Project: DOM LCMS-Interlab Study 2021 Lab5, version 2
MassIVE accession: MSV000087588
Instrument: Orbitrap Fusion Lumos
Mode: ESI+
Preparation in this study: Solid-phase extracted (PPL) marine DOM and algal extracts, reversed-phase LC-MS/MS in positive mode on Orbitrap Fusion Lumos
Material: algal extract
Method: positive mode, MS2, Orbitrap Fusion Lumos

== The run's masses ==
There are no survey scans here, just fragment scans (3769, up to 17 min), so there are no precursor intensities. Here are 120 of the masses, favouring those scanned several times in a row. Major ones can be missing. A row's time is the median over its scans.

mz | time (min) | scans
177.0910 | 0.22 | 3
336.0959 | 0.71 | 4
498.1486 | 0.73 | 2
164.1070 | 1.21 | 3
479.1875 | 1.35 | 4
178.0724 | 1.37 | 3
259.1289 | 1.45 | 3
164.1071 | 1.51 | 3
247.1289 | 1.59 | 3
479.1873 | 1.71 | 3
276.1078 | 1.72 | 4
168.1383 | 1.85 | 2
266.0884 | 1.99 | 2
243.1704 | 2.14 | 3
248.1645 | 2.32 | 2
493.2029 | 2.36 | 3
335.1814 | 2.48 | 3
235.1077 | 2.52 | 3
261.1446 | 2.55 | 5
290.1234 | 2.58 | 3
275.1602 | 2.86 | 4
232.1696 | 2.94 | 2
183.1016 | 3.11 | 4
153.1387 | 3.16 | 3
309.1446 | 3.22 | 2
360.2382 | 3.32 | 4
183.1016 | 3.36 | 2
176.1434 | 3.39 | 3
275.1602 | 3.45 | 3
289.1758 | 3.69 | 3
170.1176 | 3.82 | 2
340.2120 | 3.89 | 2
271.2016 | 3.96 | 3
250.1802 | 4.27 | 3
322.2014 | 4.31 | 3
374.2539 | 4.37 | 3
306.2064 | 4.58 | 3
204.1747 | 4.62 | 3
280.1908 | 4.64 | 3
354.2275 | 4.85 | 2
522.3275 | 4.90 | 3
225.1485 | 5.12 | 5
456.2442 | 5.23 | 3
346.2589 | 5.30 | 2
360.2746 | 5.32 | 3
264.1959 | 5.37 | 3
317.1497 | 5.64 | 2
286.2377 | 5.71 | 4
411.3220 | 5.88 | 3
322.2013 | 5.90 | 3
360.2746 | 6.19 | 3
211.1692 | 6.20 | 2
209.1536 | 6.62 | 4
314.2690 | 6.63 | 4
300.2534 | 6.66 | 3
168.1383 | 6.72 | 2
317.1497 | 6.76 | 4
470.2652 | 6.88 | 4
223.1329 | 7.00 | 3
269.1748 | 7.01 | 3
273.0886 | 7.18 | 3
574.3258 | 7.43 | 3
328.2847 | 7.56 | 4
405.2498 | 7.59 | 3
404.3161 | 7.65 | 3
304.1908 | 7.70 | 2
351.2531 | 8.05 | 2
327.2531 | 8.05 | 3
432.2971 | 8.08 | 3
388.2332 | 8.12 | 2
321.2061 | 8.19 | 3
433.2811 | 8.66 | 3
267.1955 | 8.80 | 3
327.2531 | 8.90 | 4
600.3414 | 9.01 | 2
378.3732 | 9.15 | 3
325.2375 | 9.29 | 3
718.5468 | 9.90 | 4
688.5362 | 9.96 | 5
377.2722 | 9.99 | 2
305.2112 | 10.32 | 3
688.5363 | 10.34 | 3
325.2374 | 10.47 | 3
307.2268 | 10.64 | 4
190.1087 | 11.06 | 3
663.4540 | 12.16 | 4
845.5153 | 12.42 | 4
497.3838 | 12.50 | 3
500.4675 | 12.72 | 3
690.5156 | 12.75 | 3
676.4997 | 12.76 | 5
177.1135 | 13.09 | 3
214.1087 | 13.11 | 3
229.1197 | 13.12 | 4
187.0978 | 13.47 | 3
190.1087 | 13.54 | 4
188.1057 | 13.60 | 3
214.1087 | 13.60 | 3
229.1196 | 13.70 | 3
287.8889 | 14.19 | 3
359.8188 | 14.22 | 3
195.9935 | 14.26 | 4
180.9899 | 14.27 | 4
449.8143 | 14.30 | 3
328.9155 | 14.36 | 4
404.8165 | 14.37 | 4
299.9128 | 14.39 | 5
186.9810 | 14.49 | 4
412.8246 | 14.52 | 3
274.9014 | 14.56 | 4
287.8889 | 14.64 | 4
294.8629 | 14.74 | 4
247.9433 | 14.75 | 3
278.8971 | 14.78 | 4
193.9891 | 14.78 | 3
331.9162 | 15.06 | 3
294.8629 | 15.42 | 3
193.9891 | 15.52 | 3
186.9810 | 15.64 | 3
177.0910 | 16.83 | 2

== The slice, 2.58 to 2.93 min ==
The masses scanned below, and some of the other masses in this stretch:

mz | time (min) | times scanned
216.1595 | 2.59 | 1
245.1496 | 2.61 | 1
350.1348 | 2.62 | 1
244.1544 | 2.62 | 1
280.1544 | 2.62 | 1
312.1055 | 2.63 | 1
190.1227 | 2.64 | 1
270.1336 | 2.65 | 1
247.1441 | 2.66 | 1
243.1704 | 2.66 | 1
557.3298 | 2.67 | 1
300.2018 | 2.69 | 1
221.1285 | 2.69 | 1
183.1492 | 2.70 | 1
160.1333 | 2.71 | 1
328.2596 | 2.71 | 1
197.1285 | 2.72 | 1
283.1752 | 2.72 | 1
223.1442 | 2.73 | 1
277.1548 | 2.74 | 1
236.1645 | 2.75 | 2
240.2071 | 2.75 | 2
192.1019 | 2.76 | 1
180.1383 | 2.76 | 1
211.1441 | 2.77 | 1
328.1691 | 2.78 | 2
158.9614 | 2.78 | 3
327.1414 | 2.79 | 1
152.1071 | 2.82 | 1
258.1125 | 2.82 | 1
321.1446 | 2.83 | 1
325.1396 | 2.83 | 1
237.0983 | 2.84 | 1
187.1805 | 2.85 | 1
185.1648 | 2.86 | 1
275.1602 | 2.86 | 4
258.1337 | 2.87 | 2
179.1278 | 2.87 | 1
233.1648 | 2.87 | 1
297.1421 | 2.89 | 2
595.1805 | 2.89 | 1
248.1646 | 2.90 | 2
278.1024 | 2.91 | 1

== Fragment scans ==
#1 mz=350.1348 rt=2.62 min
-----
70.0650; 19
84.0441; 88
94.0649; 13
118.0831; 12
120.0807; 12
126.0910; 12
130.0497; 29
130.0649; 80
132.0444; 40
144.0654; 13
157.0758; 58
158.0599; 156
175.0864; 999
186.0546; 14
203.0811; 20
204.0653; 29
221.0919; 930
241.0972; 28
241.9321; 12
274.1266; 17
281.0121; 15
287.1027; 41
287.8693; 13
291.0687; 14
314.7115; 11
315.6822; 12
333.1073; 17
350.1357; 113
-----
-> Ion C16H20N3O6+, likely [M+H]+ of C16H19N3O6; structure open. Confidence 0.99. Likely class: Carboxylic acids and derivatives.
Annotated peaks:
  84.0441 C4H6NO+
  130.0649 C9H8N+
  132.0444 C8H6NO+
  157.0758 C10H9N2+
  158.0599 C10H8NO+
  175.0864 C10H11N2O+
  221.0919 C11H13N2O3+
  287.1027 C15H15N2O4+ (loss of CH5NO2)
  350.1357 precursor
Structure candidates for C16H19N3O6 [M+H]+, most likely first:
  NC(CCC(=O)NC(CC1C(O)=Nc2ccccc21)C(=O)O)C(=O)O (in silico), p=0.12
  NC(CCC(=O)NC(Cc1c[nH]c2ccc(O)cc12)C(=O)O)C(=O)O, p=0.04
  other, p=0.84

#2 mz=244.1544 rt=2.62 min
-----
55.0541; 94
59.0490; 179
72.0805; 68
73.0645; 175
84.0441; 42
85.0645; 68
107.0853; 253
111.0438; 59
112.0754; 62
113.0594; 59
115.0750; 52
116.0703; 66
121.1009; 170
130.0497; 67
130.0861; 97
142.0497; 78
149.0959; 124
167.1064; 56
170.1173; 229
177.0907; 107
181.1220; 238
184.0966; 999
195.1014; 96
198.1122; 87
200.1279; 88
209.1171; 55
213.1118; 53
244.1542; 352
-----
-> The ion is C12H22NO4+. Confidence 0.93.
Annotated peaks:
  55.0541 C4H7+
  59.0490 C3H7O+
  72.0805 C4H10N+
  73.0645 C4H9O+
  84.0441 C4H6NO+
  85.0645 C5H9O+
  107.0853 C8H11+
  111.0438 C6H7O2+
  112.0754 C6H10NO+
  113.0594 C6H9O2+
  115.0750 C6H11O2+
  116.0703 C5H10NO2+
  121.1009 C9H13+
  130.0497 C5H8NO3+
  130.0861 C6H12NO2+
  142.0497 C6H8NO3+
  149.0959 C10H13O+
  167.1064 C10H15O2+ (loss of C2H7NO2)
  170.1173 C9H16NO2+ (loss of C3H6O2)
  177.0907 C11H13O2+
  181.1220 C11H17O2+ (loss of CH5NO2)
  184.0966 C9H14NO3+ (loss of C3H8O)
  195.1014 C11H15O3+
  198.1122 C10H16NO3+ (loss of C2H6O)
  200.1279 C10H18NO3+ (loss of C2H4O)
  209.1171 C12H17O3+ (loss of H2O + NH3)
  213.1118 C11H17O4+ (loss of CH5N)
  244.1542 precursor

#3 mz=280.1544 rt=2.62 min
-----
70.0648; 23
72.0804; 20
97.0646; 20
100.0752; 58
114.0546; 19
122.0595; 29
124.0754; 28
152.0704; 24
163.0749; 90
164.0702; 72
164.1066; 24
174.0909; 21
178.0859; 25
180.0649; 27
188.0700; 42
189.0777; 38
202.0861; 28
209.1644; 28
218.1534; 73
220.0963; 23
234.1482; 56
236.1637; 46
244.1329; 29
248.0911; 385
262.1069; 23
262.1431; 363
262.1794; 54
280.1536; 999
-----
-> The ion is C15H22NO4+. Confidence 0.99.
Annotated peaks:
  70.0648 C4H8N+
  72.0804 C4H10N+
  97.0646 C6H9O+
  100.0752 C5H10NO+
  114.0546 C5H8NO2+
  122.0595 C7H8NO+
  124.0754 C7H10NO+
  152.0704 C8H10NO2+
  163.0749 C10H11O2+
  164.0702 C9H10NO2+
  164.1066 C10H14NO+
  174.0909 C11H12NO+
  178.0859 C10H12NO2+
  180.0649 C9H10NO3+
  202.0861 C12H12NO2+
  218.1534 C14H20NO+ (loss of CH2O3)
  220.0963 C12H14NO3+ (loss of C3H8O)
  234.1482 C14H20NO2+ (loss of CH2O2)
  236.1637 C14H22NO2+ (loss of CO2)
  244.1329 C15H18NO2+ (loss of 2 H2O)
  262.1431 C15H20NO3+ (loss of H2O)
  280.1536 precursor

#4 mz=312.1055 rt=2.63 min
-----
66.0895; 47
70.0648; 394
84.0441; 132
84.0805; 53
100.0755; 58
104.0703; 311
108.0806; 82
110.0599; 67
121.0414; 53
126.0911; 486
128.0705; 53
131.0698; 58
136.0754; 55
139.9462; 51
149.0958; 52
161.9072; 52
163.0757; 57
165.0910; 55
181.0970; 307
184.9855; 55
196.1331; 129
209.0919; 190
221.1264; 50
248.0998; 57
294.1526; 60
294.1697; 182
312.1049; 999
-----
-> The ion is C12H19NNaO7+. This ion alone may not settle the call. Confidence 0.96.
Annotated peaks:
  70.0648 C4H8N+
  84.0441 C4H6NO+
  84.0805 C5H10N+
  100.0755 C5H10NO+
  104.0703 C4H10NO2+
  108.0806 C7H10N+
  110.0599 C6H8NO+
  126.0911 C7H12NO+
  128.0705 C6H10NO2+
  131.0698 C6H11O3+
  136.0754 C8H10NO+
  149.0958 C10H13O+
  163.0757 C10H11O2+
  165.0910 C10H13O2+
  312.1049 precursor

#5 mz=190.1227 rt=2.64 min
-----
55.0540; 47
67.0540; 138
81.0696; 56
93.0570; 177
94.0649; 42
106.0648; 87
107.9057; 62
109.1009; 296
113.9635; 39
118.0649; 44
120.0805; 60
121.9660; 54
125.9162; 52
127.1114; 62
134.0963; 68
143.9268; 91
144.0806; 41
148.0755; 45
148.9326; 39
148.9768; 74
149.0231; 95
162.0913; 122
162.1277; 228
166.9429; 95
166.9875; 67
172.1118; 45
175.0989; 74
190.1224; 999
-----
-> The ion is C12H16NO+. Confidence 0.96.
Annotated peaks:
  55.0540 C4H7+
  67.0540 C5H7+
  81.0696 C6H9+
  93.0570 C6H7N+•
  94.0649 C6H8N+ (loss of C6H8O)
  106.0648 C7H8N+ (loss of C5H8O)
  109.1009 C8H13+ (loss of C4H3NO)
  118.0649 C8H8N+ (loss of C4H8O)
  120.0805 C8H10N+ (loss of C4H6O)
  134.0963 C9H12N+ (loss of C3H4O)
  144.0806 C10H10N+ (loss of C2H6O)
  148.0755 C9H10NO+ (loss of C3H6)
  162.0913 C10H12NO+ (loss of C2H4)
  162.1277 C11H16N+ (loss of CO)
  172.1118 C12H14N+ (loss of H2O)
  175.0989 C11H13NO+•
  190.1224 precursor

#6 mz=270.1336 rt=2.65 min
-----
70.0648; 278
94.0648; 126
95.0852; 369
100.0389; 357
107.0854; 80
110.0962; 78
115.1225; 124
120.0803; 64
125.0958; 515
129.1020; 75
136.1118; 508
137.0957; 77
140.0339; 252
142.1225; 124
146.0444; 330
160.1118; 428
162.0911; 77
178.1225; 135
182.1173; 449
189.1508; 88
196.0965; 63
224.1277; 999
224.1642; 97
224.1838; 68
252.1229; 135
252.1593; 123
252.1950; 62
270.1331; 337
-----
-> Ion C13H20NO5+, likely [M+H]+ of C13H19NO5; structure open. Confidence 0.75.
Annotated peaks:
  70.0648 C4H8N+
  94.0648 C6H8N+
  95.0852 C7H11+
  100.0389 C4H6NO2+
  107.0854 C8H11+
  110.0962 C7H12N+
  120.0803 C8H10N+
  125.0958 C8H13O+
  136.1118 C9H14N+
  137.0957 C9H13O+
  140.0339 C6H6NO3+
  142.1225 C8H16NO+
  146.0444 C5H8NO4+
  160.1118 C11H14N+
  162.0911 C10H12NO+
  178.1225 C11H16NO+ (loss of C2H4O4)
  182.1173 C10H16NO2+ (loss of C3H4O3)
  196.0965 C10H14NO3+ (loss of C3H6O2)
  224.1277 C12H18NO3+ (loss of CH2O2)
  252.1229 C13H18NO4+ (loss of H2O)
  270.1331 precursor

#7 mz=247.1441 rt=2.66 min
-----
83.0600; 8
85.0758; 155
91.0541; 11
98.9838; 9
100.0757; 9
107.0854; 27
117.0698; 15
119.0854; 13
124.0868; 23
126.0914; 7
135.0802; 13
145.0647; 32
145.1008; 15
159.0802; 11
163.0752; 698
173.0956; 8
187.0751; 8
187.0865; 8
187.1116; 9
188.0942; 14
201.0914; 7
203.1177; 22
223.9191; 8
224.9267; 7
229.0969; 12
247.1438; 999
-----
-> The ion is C14H19N2O2+. Confidence 0.98.
Annotated peaks:
  85.0758 C4H9N2+
  145.0647 C10H9O+
  163.0752 C10H11O2+ (loss of C4H8N2)
  247.1438 precursor

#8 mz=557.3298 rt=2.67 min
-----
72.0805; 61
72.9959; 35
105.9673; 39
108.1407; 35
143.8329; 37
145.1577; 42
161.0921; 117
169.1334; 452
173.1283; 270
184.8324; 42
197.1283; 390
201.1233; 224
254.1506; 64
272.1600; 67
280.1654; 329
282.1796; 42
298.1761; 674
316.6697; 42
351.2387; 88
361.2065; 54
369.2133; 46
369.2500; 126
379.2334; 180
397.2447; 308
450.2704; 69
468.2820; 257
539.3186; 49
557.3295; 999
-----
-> Ion C25H45N6O8+, likely [M+H]+ of C25H44N6O8; structure open. Confidence 0.99. Likely class: Polypeptides.
Annotated peaks:
  72.0805 C4H10N+
  145.1577 C9H21O+
  161.0921 C6H13N2O3+
  169.1334 C9H17N2O+
  173.1283 C8H17N2O2+
  197.1283 C10H17N2O2+
  201.1233 C9H17N2O3+
  272.1600 C12H22N3O4+
  280.1654 C14H22N3O3+
  298.1761 C14H24N3O4+
  351.2387 C18H31N4O3+
  361.2065 C15H29N4O6+
  369.2133 C17H29N4O5+
  369.2500 C20H35NO5+•
  379.2334 C19H31N4O4+
  450.2704 C22H36N5O5+
  539.3186 C25H43N6O7+ (loss of H2O)
  557.3295 precursor

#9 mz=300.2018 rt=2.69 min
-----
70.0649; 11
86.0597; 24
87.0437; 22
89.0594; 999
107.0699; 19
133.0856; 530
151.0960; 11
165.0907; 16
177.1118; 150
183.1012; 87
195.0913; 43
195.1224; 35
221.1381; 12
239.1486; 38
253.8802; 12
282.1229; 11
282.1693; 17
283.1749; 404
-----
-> C12H26O7, seen as [M+NH4]+; assigned to Hexaethylene glycol, OCCOCCOCCOCCOCCOCCO. Confidence 0.94. Likely class: Organooxygen compounds.
Annotated peaks:
  89.0594 C4H9O2+ from *CCOCCO
  133.0856 C6H13O3+ from *CCOCCOCCO
  183.1012 C10H15O3+
  283.1749 C12H27O7+ (loss of NH3)
Structure candidates for C12H26O7 [M+NH4]+, most likely first:
  Hexaethylene glycol, OCCOCCOCCOCCOCCOCCO, p=0.94
  other, p=0.06

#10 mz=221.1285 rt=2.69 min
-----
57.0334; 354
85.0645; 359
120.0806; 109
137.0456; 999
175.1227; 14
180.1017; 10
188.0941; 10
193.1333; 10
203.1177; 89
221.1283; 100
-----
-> Best ion formula, uncertain: C12H17N2O2+.

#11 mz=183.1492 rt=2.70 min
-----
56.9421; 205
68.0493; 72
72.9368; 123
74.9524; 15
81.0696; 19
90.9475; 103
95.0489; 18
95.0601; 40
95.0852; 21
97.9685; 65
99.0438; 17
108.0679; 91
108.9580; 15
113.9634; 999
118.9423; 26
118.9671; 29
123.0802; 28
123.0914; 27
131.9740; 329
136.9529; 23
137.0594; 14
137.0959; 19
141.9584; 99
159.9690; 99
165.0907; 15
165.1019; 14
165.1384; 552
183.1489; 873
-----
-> Best ion formula, uncertain: C10H19N2O+.

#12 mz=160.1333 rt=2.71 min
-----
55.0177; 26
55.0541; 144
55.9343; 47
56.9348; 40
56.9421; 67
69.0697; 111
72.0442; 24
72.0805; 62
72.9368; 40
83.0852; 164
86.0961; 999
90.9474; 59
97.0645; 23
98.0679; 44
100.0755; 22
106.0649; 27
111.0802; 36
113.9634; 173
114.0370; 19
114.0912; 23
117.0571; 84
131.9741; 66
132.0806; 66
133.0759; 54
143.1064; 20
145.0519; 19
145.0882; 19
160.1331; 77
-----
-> The ion is C8H18NO2+. Confidence 1.00.
Annotated peaks:
  55.0541 C4H7+
  69.0697 C5H9+ (loss of C3H9NO2)
  72.0805 C4H10N+ (loss of C4H8O2)
  83.0852 C6H11+ (loss of C2H7NO2)
  86.0961 C5H12N+ (loss of C3H6O2)
  160.1331 precursor

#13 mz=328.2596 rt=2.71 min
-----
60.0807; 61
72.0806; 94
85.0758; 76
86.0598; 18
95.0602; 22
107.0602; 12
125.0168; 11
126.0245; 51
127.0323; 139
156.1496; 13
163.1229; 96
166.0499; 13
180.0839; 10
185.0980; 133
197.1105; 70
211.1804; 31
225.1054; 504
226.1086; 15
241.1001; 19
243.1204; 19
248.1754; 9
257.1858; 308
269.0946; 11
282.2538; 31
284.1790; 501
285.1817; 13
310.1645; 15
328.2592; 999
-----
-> Low-mass fragments fit 85.0758 C4H9N2+, 72.0806 C4H10N+, 60.0807 C3H10N+.

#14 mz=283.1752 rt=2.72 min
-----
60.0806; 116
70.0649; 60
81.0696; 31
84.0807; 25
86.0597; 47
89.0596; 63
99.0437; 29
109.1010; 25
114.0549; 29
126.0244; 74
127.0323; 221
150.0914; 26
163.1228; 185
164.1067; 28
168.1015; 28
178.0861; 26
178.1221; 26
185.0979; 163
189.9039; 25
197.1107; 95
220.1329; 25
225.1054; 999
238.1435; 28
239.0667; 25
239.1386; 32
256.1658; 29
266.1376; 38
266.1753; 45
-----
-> Elutes with scan 9, and the two masses fit one molecule, C12H26O7, as [M+NH4]+ there and [M+H]+ here. The ion is then C12H27O7+.

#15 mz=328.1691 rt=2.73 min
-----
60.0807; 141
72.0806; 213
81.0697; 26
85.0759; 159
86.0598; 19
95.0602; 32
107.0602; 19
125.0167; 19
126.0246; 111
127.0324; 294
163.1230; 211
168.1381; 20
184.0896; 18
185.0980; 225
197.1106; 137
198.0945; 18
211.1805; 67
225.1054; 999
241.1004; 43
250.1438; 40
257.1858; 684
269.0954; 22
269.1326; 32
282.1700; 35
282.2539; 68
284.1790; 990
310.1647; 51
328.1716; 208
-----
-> Precursor loses CO2 to 284.1790. Ranked ion formulas (unconfirmed): C15H26N3O3S+ 0.70. Top candidate: [M+H]+ of C15H25N3O3S. Assuming C15H26N3O3S+: assigned ions: 284.1790 C14H26N3OS+, 257.1858 C13H25N2O3+, 250.1438 C14H20NO3+, 241.1004 C11H17N2O2S+, 225.1054 C11H17N2OS+, 211.1805 C12H23N2O+, 197.1106 C10H17N2S+, 163.1230 C10H15N2+, 127.0324 C5H7N2S+, 85.0759 C4H9N2+, 72.0806 C4H10N+, 60.0807 C3H10N+.

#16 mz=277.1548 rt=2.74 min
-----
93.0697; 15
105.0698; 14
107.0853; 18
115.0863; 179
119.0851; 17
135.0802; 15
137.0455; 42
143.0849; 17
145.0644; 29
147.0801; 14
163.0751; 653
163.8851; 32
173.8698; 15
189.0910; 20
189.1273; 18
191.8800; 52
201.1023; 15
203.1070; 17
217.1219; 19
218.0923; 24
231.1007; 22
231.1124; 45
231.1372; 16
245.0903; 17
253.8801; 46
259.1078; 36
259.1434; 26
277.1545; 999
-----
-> Best ion formula, uncertain: C15H21N2O3+. Confidence 0.65.
Annotated peaks:
  115.0863 C5H11N2O+
  145.0644 C10H9O+
  163.0751 C10H11O2+
  231.1124 C13H15N2O2+ (loss of C2H6O)
  277.1545 precursor

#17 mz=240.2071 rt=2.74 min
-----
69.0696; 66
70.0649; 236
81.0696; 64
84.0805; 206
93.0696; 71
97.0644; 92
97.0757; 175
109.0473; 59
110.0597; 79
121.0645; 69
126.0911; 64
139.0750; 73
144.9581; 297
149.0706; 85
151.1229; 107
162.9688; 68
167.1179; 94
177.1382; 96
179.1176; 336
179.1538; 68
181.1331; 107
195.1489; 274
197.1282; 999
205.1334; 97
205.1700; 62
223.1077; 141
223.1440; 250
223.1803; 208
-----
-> Precursor loses NH3 to 223.1803, C2H7N to 195.1489, C3H9N to 181.1331. Low-mass fragments fit 167.1179 C9H15N2O+, 151.1229 C9H15N2+, 126.0911 C7H12NO+, 110.0597 C6H8NO+, 97.0757 C5H9N2+, 97.0644 C6H9O+, 93.0696 C7H9+, 84.0805 C5H10N+, 81.0696 C6H9+, 70.0649 C4H8N+, 69.0696 C5H9+.

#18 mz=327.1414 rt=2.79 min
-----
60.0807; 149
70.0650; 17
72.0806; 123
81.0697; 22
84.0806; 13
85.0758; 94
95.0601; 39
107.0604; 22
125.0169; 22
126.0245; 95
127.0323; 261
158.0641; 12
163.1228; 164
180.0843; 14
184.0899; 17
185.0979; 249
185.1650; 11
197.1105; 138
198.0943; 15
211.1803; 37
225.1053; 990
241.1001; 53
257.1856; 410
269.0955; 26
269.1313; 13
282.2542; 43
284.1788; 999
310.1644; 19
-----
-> Low-mass fragments fit 163.1228 C10H15N2+, 85.0758 C4H9N2+, 72.0806 C4H10N+, 60.0807 C3H10N+.

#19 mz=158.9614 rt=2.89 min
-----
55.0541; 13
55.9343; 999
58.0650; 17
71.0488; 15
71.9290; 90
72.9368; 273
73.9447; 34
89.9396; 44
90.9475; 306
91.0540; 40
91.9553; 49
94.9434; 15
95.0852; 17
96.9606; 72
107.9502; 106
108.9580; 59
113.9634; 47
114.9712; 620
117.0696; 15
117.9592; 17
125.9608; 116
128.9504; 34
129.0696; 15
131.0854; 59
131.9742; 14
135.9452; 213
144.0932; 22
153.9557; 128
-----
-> Likely salt cluster ion. Confidence 0.80.

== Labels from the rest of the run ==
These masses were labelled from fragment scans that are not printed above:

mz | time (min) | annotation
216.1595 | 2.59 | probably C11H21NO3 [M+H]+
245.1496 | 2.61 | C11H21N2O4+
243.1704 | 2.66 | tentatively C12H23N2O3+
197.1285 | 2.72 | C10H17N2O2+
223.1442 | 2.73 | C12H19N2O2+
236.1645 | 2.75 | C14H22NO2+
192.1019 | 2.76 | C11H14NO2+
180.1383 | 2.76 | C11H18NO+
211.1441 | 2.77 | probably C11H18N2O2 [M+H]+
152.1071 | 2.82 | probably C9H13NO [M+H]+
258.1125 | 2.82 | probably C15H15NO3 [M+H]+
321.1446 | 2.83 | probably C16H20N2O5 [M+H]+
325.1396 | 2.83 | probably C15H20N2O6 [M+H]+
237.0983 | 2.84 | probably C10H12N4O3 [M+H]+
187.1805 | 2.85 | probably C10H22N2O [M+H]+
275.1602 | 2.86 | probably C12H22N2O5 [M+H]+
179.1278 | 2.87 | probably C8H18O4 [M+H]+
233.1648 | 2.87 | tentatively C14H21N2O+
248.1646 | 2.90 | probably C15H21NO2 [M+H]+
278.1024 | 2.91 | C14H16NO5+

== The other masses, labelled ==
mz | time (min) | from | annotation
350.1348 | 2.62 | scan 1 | probably C16H19N3O6 [M+H]+
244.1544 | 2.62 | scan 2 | C12H22NO4+
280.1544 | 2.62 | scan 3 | C15H22NO4+
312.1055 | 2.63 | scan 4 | probably C12H19NNaO7+
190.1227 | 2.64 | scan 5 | C12H16NO+
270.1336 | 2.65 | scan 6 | probably C13H19NO5 [M+H]+
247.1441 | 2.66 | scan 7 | C14H19N2O2+
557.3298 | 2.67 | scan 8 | probably C25H44N6O8 [M+H]+
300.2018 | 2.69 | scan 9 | Hexaethylene glycol, C12H26O7 [M+NH4]+, usually a lab contaminant
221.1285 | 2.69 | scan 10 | tentatively C12H17N2O2+
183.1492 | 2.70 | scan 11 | tentatively C10H19N2O+
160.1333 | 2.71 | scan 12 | C8H18NO2+
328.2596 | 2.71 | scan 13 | unlabelled
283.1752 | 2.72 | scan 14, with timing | probably [M+H]+ of the molecule that gives 300.2018 (Hexaethylene glycol), usually a lab contaminant
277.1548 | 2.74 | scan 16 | tentatively C15H21N2O3+
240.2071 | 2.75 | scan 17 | unlabelled
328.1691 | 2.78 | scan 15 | unlabelled
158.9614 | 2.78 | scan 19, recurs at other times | probably a salt cluster ion (perhaps background, or a peak's tail)
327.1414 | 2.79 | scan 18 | unlabelled
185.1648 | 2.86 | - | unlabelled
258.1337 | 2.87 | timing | probably [M+H-NH3]+ of the molecule that gives 275.1602 (C12H22N2O5)
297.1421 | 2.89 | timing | probably [M+Na]+ of the molecule that gives 275.1602 (C12H22N2O5)
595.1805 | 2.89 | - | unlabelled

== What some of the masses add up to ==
- At 2.69 min, 2 masses probably come from one molecule, Hexaethylene glycol (C12H26O7), usually a lab contaminant: 300.2018 [M+NH4]+ and 283.1752 [M+H]+.
- At 2.86 min, 3 masses probably come from one molecule, C12H22N2O5: 275.1602 [M+H]+, 297.1421 [M+Na]+ and 258.1337 [M+H-NH3]+.